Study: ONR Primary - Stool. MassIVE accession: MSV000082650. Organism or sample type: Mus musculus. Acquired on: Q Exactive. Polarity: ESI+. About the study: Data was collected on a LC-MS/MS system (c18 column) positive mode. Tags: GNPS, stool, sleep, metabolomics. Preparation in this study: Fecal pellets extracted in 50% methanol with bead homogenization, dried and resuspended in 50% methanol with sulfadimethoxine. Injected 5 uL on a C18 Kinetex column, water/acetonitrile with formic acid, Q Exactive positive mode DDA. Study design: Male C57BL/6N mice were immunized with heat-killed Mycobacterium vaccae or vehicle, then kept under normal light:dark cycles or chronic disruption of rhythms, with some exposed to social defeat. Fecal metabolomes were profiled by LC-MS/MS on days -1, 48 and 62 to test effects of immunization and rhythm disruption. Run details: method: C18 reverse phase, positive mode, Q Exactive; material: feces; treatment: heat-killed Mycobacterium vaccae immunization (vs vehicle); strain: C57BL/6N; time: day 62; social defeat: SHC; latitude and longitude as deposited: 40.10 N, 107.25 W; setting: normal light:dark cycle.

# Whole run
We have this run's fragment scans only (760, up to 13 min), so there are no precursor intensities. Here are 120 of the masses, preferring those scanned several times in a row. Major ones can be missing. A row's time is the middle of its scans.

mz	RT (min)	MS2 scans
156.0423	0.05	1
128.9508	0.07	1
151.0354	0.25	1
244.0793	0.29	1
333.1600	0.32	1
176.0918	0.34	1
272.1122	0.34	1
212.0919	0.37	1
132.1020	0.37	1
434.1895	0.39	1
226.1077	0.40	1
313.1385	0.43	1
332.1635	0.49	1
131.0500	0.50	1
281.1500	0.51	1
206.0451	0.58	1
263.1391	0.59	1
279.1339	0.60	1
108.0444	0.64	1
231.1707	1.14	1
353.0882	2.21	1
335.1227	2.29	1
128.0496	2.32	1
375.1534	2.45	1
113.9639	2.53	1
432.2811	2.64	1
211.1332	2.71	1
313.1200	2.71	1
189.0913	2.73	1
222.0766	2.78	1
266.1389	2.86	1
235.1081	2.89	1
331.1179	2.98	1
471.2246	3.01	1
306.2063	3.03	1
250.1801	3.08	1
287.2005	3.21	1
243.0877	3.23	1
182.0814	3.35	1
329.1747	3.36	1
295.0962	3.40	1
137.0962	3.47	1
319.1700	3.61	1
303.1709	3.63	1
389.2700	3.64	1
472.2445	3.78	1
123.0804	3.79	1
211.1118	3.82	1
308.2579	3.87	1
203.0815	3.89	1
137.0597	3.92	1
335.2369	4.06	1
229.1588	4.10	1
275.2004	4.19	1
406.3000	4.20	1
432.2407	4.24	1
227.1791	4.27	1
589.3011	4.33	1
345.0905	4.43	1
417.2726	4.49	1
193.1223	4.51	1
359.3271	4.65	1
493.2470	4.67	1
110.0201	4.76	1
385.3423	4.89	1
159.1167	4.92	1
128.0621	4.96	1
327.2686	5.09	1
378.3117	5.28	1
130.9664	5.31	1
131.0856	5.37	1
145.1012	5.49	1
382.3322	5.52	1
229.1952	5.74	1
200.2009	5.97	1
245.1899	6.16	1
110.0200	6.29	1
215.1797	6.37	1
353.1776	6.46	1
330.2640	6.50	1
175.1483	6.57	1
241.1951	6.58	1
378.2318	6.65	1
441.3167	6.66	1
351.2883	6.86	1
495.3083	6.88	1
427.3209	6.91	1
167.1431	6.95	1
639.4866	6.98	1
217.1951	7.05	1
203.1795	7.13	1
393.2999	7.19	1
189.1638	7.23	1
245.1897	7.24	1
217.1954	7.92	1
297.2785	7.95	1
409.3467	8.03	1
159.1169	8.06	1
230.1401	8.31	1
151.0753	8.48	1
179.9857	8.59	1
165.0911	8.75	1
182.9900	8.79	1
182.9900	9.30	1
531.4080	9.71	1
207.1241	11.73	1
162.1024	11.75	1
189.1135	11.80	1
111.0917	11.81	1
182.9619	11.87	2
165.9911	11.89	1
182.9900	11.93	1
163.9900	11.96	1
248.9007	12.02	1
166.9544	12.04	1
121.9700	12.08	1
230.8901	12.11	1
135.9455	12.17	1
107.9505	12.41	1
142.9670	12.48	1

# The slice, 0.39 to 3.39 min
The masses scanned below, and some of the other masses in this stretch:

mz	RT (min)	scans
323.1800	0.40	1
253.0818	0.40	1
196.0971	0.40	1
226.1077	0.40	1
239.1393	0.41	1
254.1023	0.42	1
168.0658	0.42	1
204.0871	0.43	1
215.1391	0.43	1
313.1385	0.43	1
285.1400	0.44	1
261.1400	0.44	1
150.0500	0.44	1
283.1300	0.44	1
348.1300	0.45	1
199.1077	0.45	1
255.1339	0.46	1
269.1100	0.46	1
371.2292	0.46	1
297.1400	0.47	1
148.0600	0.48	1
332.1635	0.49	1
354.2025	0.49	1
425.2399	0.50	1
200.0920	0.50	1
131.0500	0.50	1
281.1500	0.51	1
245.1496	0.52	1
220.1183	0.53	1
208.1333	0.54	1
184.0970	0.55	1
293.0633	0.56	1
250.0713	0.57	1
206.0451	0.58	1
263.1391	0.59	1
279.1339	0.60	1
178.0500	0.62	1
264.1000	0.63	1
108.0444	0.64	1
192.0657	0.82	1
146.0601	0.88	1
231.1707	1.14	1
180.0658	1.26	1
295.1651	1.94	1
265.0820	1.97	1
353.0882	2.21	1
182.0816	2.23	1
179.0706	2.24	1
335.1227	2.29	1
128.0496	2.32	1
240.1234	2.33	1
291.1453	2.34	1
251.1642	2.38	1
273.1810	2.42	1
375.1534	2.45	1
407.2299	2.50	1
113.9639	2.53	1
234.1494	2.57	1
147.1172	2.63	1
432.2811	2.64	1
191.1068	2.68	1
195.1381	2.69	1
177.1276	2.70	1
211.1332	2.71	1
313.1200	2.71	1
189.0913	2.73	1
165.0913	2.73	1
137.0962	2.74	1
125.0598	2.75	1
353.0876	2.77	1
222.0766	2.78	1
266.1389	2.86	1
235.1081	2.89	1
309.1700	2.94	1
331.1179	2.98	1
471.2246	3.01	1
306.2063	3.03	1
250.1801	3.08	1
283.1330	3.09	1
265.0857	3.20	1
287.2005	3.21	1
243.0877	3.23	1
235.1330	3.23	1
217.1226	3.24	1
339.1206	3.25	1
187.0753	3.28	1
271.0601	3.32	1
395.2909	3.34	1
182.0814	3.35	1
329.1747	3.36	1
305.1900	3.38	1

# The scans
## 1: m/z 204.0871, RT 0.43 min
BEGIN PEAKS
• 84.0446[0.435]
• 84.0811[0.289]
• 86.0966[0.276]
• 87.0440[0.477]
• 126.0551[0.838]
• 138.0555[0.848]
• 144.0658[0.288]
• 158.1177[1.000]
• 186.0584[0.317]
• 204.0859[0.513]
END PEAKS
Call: The ion is C8H14NO5+.
Ranked candidates for C8H13NO5 [M+H]+: N2-Acetyl-aminoadipate, CC(=O)NC(CCCC(=O)O)C(=O)O: 0.06 | 2-(propanoylamino)pentanedioic acid, CCC(=O)NC(CCC(=O)O)C(=O)O: 0.05 | not listed: 0.89
Peak assignments: 84.0446 = C4H6NO+ | 84.0811 = C5H10N+ | 86.0966 = C5H12N+ | 87.0440 = C4H7O2+ | 126.0551 = C6H8NO2+ | 138.0555 = C7H8NO2+ | 144.0658 = C6H10NO3+ | 204.0859 = C8H14NO5+ precursor

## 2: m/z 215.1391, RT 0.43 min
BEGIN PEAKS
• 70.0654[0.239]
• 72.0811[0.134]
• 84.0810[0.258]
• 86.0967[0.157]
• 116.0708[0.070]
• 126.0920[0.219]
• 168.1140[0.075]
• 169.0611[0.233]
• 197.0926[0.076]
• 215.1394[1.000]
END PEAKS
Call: Likely formula C10H18N2O3 ([M+H]+, ion C10H19N2O3+).
Ranked candidates for C10H18N2O3 [M+H]+: H-Pro-Val-OH, CC(C)C(NC(=O)C1CCCN1)C(=O)O: 0.46 | not listed: 0.54
Peak assignments: 70.0654 = C4H8N+ | 72.0811 = C4H10N+ | 84.0810 = C5H10N+ | 86.0967 = C5H12N+ | 116.0708 = C5H10NO2+ | 126.0920 = C7H12NO+ | 215.1394 = C10H19N2O3+ precursor

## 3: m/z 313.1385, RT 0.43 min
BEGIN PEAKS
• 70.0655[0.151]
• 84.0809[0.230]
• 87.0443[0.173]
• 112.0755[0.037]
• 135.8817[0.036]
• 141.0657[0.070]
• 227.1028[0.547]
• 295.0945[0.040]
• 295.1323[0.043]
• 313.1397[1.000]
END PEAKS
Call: Ion formula probably C14H21N2O6+.
Peak assignments: 70.0655 = C4H8N+ | 84.0809 = C5H10N+ | 87.0443 = C4H7O2+ | 112.0755 = C6H10NO+ | 141.0657 = C6H9N2O2+ | 227.1028 = C10H15N2O4+ | 313.1397 = C14H21N2O6+ precursor

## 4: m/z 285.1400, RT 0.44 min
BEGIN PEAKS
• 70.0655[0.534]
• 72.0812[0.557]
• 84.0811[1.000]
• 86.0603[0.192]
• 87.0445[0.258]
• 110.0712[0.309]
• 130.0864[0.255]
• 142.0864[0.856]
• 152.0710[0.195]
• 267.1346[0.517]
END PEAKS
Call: Small ions: 152.0710 C8H10NO2+, 142.0864 C7H12NO2+, 130.0864 C6H12NO2+, 86.0603 C4H8NO+, 84.0811 C5H10N+, 72.0812 C4H10N+, 70.0655 C4H8N+. Often a marker: 84.0811 (lysine or pipecolate immonium), 70.0655 (proline immonium); isomers are possible. No confident formula. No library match.

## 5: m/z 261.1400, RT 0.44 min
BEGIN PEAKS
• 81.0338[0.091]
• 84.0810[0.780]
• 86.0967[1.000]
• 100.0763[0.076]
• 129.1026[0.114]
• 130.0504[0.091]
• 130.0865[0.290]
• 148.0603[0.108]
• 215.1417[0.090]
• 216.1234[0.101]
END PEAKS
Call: Small ions: 130.0865 C6H12NO2+, 129.1026 C6H13N2O+, 100.0763 C5H10NO+, 86.0967 C5H12N+, 84.0810 C5H10N+. Often a marker: 86.0967 (leucine or isoleucine immonium), 84.0810 (lysine or pipecolate immonium); isomers are possible. No confident formula. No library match.

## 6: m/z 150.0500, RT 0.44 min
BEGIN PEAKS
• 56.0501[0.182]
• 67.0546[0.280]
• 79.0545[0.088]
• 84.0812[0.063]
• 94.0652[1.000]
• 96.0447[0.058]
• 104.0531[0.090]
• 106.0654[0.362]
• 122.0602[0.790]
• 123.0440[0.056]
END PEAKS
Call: Small ions: 79.0545 C6H7+. No confident formula. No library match.

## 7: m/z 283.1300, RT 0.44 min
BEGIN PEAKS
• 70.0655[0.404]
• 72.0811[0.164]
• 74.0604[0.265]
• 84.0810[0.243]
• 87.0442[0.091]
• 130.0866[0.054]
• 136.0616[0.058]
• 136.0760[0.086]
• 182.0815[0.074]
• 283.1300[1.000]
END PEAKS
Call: Ion formula probably C13H19N2O5+. A better scan would help confirm this.
Peak assignments: 70.0655 = C4H8N+ | 72.0811 = C4H10N+ | 74.0604 = C3H8NO+ | 84.0810 = C5H10N+ | 87.0442 = C4H7O2+ | 130.0866 = C6H12NO2+ | 136.0760 = C8H10NO+ | 182.0815 = C9H12NO3+ | 283.1300 = C13H19N2O5+ precursor

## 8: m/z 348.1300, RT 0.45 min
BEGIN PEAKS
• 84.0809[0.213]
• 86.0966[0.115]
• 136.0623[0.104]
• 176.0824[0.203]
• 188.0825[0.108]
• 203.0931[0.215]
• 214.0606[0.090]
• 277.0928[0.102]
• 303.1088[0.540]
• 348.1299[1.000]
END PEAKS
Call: Mass differences fit CH3NO to 303.1088. Small ions: 136.0623 C5H6N5+, 86.0966 C5H12N+, 84.0809 C5H10N+. Often a marker: 136.0623 (protonated adenine), 86.0966 (leucine or isoleucine immonium), 84.0809 (lysine or pipecolate immonium); isomers are possible. Tentative formulas, best first: C15H18N5O5+, score 0.46. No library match.

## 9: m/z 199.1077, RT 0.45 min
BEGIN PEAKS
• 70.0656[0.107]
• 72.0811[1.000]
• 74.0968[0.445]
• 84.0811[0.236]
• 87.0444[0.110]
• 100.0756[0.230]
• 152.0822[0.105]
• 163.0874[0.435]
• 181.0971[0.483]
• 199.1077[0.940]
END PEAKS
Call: The ion is C9H15N2O3+.
Peak assignments: 70.0656 = C4H8N+ | 72.0811 = C4H10N+ | 74.0968 = C4H12N+ | 84.0811 = C5H10N+ | 87.0444 = C4H7O2+ | 100.0756 = C5H10NO+ | 163.0874 = C9H11N2O+ | 181.0971 = C9H13N2O2+ | 199.1077 = C9H15N2O3+ precursor

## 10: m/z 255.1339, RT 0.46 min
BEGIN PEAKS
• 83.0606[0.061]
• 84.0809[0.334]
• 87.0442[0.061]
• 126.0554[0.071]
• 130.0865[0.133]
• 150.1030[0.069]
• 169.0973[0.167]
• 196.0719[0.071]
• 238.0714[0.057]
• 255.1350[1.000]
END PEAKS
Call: Likely formula C12H18N2O4 ([M+H]+, ion C12H19N2O4+). Likely class: Carboxylic acids and derivatives.
Ranked candidates for C12H18N2O4 [M+H]+: Pyridosine, Cc1cc(=O)c(O)cn1CCCCC(N)C(=O)O: 0.14 | not listed: 0.86
Peak assignments: 83.0606 = C4H7N2+ | 84.0809 = C5H10N+ | 87.0442 = C4H7O2+ | 126.0554 = C6H8NO2+ | 130.0865 = C6H12NO2+ | 169.0973 = C8H13N2O2+ | 255.1350 = C12H19N2O4+ precursor

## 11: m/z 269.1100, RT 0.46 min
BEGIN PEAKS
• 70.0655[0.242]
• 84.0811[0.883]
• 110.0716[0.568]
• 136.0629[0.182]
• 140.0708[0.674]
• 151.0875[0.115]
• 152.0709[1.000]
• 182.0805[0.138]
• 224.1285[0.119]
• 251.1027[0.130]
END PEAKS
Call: Small ions: 140.0708 C7H10NO2+, 84.0811 C5H10N+, 70.0655 C4H8N+. Often a marker: 84.0811 (lysine or pipecolate immonium), 70.0655 (proline immonium); isomers are possible. No confident formula. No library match.

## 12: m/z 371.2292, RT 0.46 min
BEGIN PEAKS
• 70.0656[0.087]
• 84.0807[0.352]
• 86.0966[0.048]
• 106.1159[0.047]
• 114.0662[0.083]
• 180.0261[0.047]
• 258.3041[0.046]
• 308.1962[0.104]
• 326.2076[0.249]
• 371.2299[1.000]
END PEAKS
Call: Ion formula probably C17H31N4O5+. Another ion of the same compound would help confirm this.
Peak assignments: 70.0656 = C4H8N+ | 84.0807 = C5H10N+ | 86.0966 = C5H12N+ | 114.0662 = C4H8N3O+ | 326.2076 = C16H28N3O4+ | 371.2299 = C17H31N4O5+ precursor

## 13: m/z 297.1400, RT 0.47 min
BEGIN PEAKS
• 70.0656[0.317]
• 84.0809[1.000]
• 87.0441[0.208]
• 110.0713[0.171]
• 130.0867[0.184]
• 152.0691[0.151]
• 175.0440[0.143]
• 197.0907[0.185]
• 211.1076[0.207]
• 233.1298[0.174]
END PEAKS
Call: Small ions: 130.0867 C6H12NO2+, 87.0441 C4H7O2+, 84.0809 C5H10N+, 70.0656 C4H8N+. Often a marker: 84.0809 (lysine or pipecolate immonium), 70.0656 (proline immonium); isomers are possible. No confident formula. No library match.

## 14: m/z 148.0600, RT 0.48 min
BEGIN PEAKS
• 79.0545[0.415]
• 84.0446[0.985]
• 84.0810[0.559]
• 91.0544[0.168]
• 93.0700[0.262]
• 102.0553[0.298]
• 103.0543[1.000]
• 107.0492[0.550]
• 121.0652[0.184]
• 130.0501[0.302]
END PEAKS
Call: The ion is C5H10NO4+.

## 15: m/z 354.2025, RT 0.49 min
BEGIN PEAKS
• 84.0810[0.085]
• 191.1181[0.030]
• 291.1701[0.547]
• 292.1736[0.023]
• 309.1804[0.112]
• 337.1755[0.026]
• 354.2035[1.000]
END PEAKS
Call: Ion formula probably C17H28N3O5+.
Peak assignments: 84.0810 = C5H10N+ | 191.1181 = C11H15N2O+ | 291.1701 = C16H23N2O3+ | 309.1804 = C16H25N2O4+ | 337.1755 = C17H25N2O5+ | 354.2035 = C17H28N3O5+ precursor

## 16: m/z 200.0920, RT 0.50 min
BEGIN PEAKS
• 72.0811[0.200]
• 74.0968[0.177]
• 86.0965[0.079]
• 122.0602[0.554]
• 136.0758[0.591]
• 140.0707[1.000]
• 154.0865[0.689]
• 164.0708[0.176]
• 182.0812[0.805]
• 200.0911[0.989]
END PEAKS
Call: The ion is C9H14NO4+.
Peak assignments: 72.0811 = C4H10N+ | 86.0965 = C5H12N+ | 122.0602 = C7H8NO+ | 136.0758 = C8H10NO+ | 140.0707 = C7H10NO2+ | 154.0865 = C8H12NO2+ | 164.0708 = C9H10NO2+ | 182.0812 = C9H12NO3+ | 200.0911 = C9H14NO4+ precursor

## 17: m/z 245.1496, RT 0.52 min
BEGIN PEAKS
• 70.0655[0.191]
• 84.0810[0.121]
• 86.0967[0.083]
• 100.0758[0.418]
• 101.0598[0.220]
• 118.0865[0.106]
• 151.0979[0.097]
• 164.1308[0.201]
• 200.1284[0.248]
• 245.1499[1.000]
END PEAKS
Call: The ion is C11H21N2O4+.
Peak assignments: 70.0655 = C4H8N+ | 84.0810 = C5H10N+ | 86.0967 = C5H12N+ | 100.0758 = C5H10NO+ | 101.0598 = C5H9O2+ | 118.0865 = C5H12NO2+ | 164.1308 = C10H16N2+• | 200.1284 = C10H18NO3+ | 245.1499 = C11H21N2O4+ precursor

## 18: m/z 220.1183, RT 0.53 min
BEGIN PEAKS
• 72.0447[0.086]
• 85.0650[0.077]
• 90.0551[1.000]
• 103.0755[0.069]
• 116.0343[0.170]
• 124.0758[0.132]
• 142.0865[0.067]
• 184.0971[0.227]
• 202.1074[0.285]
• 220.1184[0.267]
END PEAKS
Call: Level 2: pantothenic acid | C9H17NO5 | [M+H]+ | CC(C)(CO)C(O)C(=O)NCCC(=O)O.
Peak assignments: 72.0447 = C3H6NO+ | 85.0650 = C5H9O+ | 90.0551 = C3H8NO2+ | 103.0755 = C5H11O2+ (*C(O)C(C)(C)CO) | 116.0343 = C4H6NO3+ (*C(=O)NCCC(=O)O) | 124.0758 = C7H10NO+ | 142.0865 = C7H12NO2+ | 184.0971 = C9H14NO3+ | 202.1074 = C9H16NO4+ | 220.1184 = C9H18NO5+ precursor

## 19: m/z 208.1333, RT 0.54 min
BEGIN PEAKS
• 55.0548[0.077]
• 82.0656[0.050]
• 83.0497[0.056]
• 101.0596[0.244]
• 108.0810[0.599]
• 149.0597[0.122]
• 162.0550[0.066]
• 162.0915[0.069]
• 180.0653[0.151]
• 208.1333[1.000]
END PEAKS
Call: The ion is C12H18NO2+.
Peak assignments: 55.0548 = C4H7+ | 82.0656 = C5H8N+ | 83.0497 = C5H7O+ | 101.0596 = C5H9O2+ | 108.0810 = C7H10N+ | 149.0597 = C9H9O2+ | 162.0915 = C10H12NO+ | 208.1333 = C12H18NO2+ precursor

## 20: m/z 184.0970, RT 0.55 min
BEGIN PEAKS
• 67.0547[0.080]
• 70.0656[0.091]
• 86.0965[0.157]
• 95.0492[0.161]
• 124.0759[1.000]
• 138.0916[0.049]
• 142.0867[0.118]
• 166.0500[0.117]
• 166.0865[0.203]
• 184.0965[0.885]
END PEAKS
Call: Comes out with scan 18, and the two masses fit one molecule, C9H17NO5, as [M+H]+ there and [M+H-2H2O]+ here. The ion is then C9H14NO3+.
Peak assignments: 67.0547 = C5H7+ | 70.0656 = C4H8N+ | 86.0965 = C5H12N+ | 95.0492 = C6H7O+ | 124.0759 = C7H10NO+ | 138.0916 = C8H12NO+ | 142.0867 = C7H12NO2+ | 166.0865 = C9H12NO2+ | 184.0965 = C9H14NO3+ precursor

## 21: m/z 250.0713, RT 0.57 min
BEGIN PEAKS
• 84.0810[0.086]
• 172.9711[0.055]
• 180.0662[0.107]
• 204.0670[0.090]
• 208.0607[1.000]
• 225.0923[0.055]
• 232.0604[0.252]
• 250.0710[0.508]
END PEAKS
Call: Likely formula C12H11NO5 ([M+H]+, ion C12H12NO5+).
Peak assignments: 180.0662 = C9H10NO3+ | 208.0607 = C10H10NO4+ | 232.0604 = C12H10NO4+ | 250.0710 = C12H12NO5+ precursor

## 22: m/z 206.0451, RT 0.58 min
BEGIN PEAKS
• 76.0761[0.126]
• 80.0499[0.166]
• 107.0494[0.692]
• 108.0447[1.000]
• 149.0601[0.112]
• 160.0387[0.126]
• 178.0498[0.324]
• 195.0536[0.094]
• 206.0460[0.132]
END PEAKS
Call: Ion formula probably C10H8NO4+.
Ranked candidates for C10H7NO4 [M+H]+: xanthurenic acid, O=C(O)c1cc(O)c2cccc(O)c2n1: 0.43 | not listed: 0.57
Peak assignments: 107.0494 = C7H7O+ | 108.0447 = C6H6NO+ | 160.0387 = C9H6NO2+ | 178.0498 = C9H8NO3+ | 206.0460 = C10H8NO4+ precursor

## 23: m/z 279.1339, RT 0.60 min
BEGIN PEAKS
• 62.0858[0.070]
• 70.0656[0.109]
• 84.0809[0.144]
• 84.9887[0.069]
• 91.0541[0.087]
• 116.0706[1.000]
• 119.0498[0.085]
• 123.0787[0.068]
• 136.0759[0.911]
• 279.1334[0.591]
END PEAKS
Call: [M+H]+ of tyrosyl-proline (C14H18N2O4); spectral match. NC(Cc1ccc(O)cc1)C(=O)N1CCCC1C(=O)O. Class: Organic acids and derivatives > Carboxylic acids and derivatives.
Peak assignments: 70.0656 = C4H8N+ pyrrolinium (proline/pyrrolidine immonium) | 91.0541 = C7H7+ benzyl/tropylium | 116.0706 = C5H10NO2+ (*N1CCCC1C(=O)O) | 119.0498 = C8H7O+ | 136.0759 = C8H10NO+ tyrosine immonium | 279.1334 = C14H19N2O4+ precursor

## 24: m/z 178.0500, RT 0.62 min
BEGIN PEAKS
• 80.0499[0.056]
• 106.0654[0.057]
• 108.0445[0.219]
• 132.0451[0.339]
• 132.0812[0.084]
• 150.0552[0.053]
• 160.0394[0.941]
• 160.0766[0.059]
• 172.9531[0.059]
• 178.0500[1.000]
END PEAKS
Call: The ion is C9H8NO3+.
Peak assignments: 80.0499 = C5H6N+ | 106.0654 = C7H8N+ | 108.0445 = C6H6NO+ | 132.0451 = C8H6NO+ | 150.0552 = C8H8NO2+ | 160.0394 = C9H6NO2+ | 178.0500 = C9H8NO3+ precursor

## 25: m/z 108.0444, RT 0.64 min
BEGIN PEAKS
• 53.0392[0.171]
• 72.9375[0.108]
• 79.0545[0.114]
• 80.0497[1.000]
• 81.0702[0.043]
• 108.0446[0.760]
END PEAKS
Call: The ion is C6H6NO+.
Peak assignments: 53.0392 = C4H5+ | 80.0497 = C5H6N+ | 108.0446 = C6H6NO+ precursor

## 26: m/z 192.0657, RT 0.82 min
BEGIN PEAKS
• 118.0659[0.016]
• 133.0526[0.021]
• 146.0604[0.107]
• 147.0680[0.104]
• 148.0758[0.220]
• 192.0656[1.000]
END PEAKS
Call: Likely formula C10H9NO3 ([M+H]+, ion C10H10NO3+).
Peak assignments: 118.0659 = C8H8N+ | 146.0604 = C9H8NO+ | 147.0680 = C9H9NO+• | 148.0758 = C9H10NO+ | 192.0656 = C10H10NO3+ precursor

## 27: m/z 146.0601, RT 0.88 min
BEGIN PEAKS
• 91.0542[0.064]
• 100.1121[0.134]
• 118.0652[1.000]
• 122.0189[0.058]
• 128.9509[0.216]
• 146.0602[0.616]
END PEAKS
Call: The ion is C9H8NO+.
Peak assignments: 91.0542 = C7H7+ | 118.0652 = C8H8N+ | 146.0602 = C9H8NO+ precursor

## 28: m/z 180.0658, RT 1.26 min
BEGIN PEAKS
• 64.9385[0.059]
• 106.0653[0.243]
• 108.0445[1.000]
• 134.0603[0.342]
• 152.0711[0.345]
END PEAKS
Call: The ion is C9H10NO3+.
Ranked candidates: 2-[2-formyl-5-(hydroxymethyl)pyrrol-1-yl]propanoic acid, CC(C(=O)O)n1c(C=O)ccc1CO as [M+H-H2O]+ (in silico): 0.17 | CC1C(=O)OCc2ccc(C=O)n21 as [M+H]+: 0.04 | not listed: 0.79
Peak assignments: 106.0653 = C7H8N+ | 108.0445 = C6H6NO+ | 134.0603 = C8H8NO+ | 152.0711 = C8H10NO2+

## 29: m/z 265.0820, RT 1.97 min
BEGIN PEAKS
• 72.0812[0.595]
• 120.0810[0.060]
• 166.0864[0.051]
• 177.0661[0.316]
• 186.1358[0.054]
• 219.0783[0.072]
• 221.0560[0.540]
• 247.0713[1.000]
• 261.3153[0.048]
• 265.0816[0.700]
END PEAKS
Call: Ion formula probably C12H13N2O5+.
Peak assignments: 120.0810 = C8H10N+ | 166.0864 = C9H12NO2+ | 177.0661 = C9H9N2O2+ | 221.0560 = C10H9N2O4+ | 247.0713 = C12H11N2O4+ | 265.0816 = C12H13N2O5+ precursor

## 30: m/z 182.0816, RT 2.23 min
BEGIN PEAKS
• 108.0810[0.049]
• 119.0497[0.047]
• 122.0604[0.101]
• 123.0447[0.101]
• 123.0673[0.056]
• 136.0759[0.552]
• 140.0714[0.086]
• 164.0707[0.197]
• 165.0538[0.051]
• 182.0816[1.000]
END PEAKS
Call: Likely formula C9H11NO3 ([M+H]+, ion C9H12NO3+).
Peak assignments: 108.0810 = C7H10N+ | 119.0497 = C8H7O+ | 122.0604 = C7H8NO+ | 123.0447 = C7H7O2+ | 123.0673 = C7H9NO+• | 136.0759 = C8H10NO+ | 140.0714 = C7H10NO2+ | 164.0707 = C9H10NO2+ | 182.0816 = C9H12NO3+ precursor

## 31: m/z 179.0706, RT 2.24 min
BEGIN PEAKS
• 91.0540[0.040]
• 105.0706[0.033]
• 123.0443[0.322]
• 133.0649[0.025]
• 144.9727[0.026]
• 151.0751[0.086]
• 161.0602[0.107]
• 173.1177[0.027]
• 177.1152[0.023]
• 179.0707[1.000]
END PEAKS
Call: Likely formula C10H10O3 ([M+H]+, ion C10H11O3+).
Ranked candidates for C10H10O3 [M+H]+: 5,6-dihydroxy-2-methyl-2,3-dihydroinden-1-one, CC1Cc2cc(O)c(O)cc2C1=O: 0.17 | 3-(3,4-dihydroxyphenyl)-2-methylprop-2-enal, CC(C=O)=Cc1ccc(O)c(O)c1: 0.04 | 6,7-dihydroxy-3,4-dihydro-2H-naphthalen-1-one, O=C1CCCc2cc(O)c(O)cc21: 0.03 | not listed: 0.76
Peak assignments: 91.0540 = C7H7+ | 105.0706 = C8H9+ | 123.0443 = C7H7O2+ | 133.0649 = C9H9O+ | 151.0751 = C9H11O2+ | 161.0602 = C10H9O2+ | 179.0707 = C10H11O3+ precursor

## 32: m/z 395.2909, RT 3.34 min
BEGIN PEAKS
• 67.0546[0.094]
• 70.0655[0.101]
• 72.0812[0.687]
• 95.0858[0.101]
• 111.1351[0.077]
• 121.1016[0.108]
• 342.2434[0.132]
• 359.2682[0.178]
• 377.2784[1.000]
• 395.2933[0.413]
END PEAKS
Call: Likely formula C22H38N2O4 ([M+H]+, ion C22H39N2O4+).

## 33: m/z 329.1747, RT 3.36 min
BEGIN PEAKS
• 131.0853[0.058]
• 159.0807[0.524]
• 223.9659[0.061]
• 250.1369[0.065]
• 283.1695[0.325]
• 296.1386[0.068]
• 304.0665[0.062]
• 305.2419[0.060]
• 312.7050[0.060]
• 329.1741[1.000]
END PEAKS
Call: The ion is C20H25O4+. A better scan would help confirm this.
Peak assignments: 131.0853 = C10H11+ | 159.0807 = C11H11O+ | 283.1695 = C19H23O2+ | 329.1741 = C20H25O4+ precursor

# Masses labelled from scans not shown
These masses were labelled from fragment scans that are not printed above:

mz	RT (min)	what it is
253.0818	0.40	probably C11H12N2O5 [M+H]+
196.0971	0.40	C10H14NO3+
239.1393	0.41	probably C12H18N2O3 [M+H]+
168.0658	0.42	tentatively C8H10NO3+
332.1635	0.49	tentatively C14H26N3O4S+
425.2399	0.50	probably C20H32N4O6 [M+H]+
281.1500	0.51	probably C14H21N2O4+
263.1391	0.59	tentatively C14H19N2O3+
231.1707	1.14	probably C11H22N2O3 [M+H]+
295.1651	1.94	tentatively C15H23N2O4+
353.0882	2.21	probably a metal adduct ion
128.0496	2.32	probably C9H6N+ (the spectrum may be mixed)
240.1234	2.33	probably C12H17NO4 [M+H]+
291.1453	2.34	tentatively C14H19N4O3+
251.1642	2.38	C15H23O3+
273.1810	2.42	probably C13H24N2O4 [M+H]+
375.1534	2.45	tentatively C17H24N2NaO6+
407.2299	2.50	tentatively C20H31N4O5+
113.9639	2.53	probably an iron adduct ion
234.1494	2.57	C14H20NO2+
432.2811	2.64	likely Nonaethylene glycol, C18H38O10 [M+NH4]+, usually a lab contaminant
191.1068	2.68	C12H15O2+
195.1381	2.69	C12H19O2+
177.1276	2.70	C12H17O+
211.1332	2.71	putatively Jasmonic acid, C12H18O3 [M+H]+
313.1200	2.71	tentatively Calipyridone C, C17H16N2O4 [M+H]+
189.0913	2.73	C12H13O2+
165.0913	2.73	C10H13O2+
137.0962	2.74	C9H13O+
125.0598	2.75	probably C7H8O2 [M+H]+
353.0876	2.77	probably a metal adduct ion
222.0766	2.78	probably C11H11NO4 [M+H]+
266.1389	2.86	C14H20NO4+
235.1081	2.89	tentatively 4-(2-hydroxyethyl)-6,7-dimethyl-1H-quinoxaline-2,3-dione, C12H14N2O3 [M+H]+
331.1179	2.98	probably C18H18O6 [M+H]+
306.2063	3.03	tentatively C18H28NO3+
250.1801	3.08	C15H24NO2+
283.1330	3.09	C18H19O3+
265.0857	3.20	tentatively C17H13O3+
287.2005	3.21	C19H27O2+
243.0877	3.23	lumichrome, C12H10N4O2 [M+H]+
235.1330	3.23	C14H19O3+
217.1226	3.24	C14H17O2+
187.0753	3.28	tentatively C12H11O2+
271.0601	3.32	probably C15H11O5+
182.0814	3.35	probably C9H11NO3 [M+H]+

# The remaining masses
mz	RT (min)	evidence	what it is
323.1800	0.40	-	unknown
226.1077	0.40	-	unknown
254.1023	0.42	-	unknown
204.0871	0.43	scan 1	C8H14NO5+
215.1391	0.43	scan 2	probably C10H18N2O3 [M+H]+
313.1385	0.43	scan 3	tentatively C14H21N2O6+
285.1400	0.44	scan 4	unknown
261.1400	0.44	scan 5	unknown
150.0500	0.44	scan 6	unknown
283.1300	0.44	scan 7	tentatively C13H19N2O5+
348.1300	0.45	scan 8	unknown
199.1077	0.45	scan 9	C9H15N2O3+
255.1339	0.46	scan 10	probably C12H18N2O4 [M+H]+
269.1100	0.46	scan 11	unknown
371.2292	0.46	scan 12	tentatively C17H31N4O5+
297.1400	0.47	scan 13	unknown
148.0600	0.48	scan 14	probably C5H10NO4+
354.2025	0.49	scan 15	tentatively C17H28N3O5+
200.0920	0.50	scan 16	C9H14NO4+
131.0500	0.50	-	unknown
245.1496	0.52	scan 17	C11H21N2O4+
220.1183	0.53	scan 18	putatively pantothenic acid, C9H17NO5 [M+H]+
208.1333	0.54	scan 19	C12H18NO2+
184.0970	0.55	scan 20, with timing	probably [M+H-2H2O]+ of the molecule that gives 220.1183 (putatively pantothenic acid)
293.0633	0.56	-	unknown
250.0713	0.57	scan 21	probably C12H11NO5 [M+H]+
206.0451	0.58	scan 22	tentatively C10H8NO4+
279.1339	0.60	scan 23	putatively tyrosyl-proline, C14H18N2O4 [M+H]+
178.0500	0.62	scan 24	C9H8NO3+
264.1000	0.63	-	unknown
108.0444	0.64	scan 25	C6H6NO+
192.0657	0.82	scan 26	probably C10H9NO3 [M+H]+
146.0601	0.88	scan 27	C9H8NO+
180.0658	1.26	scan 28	C9H10NO3+
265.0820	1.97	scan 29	tentatively C12H13N2O5+
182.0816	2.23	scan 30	probably C9H11NO3 [M+H]+
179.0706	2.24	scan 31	probably C10H10O3 [M+H]+
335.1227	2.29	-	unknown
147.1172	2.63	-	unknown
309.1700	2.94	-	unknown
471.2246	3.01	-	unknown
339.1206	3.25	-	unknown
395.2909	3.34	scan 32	probably C22H38N2O4 [M+H]+
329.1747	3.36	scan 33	probably C20H25O4+
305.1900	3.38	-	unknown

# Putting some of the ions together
- At 0.53 min, 2 masses probably come from one molecule, putatively pantothenic acid (C9H17NO5): 220.1183 [M+H]+ and 184.0970 [M+H-2H2O]+.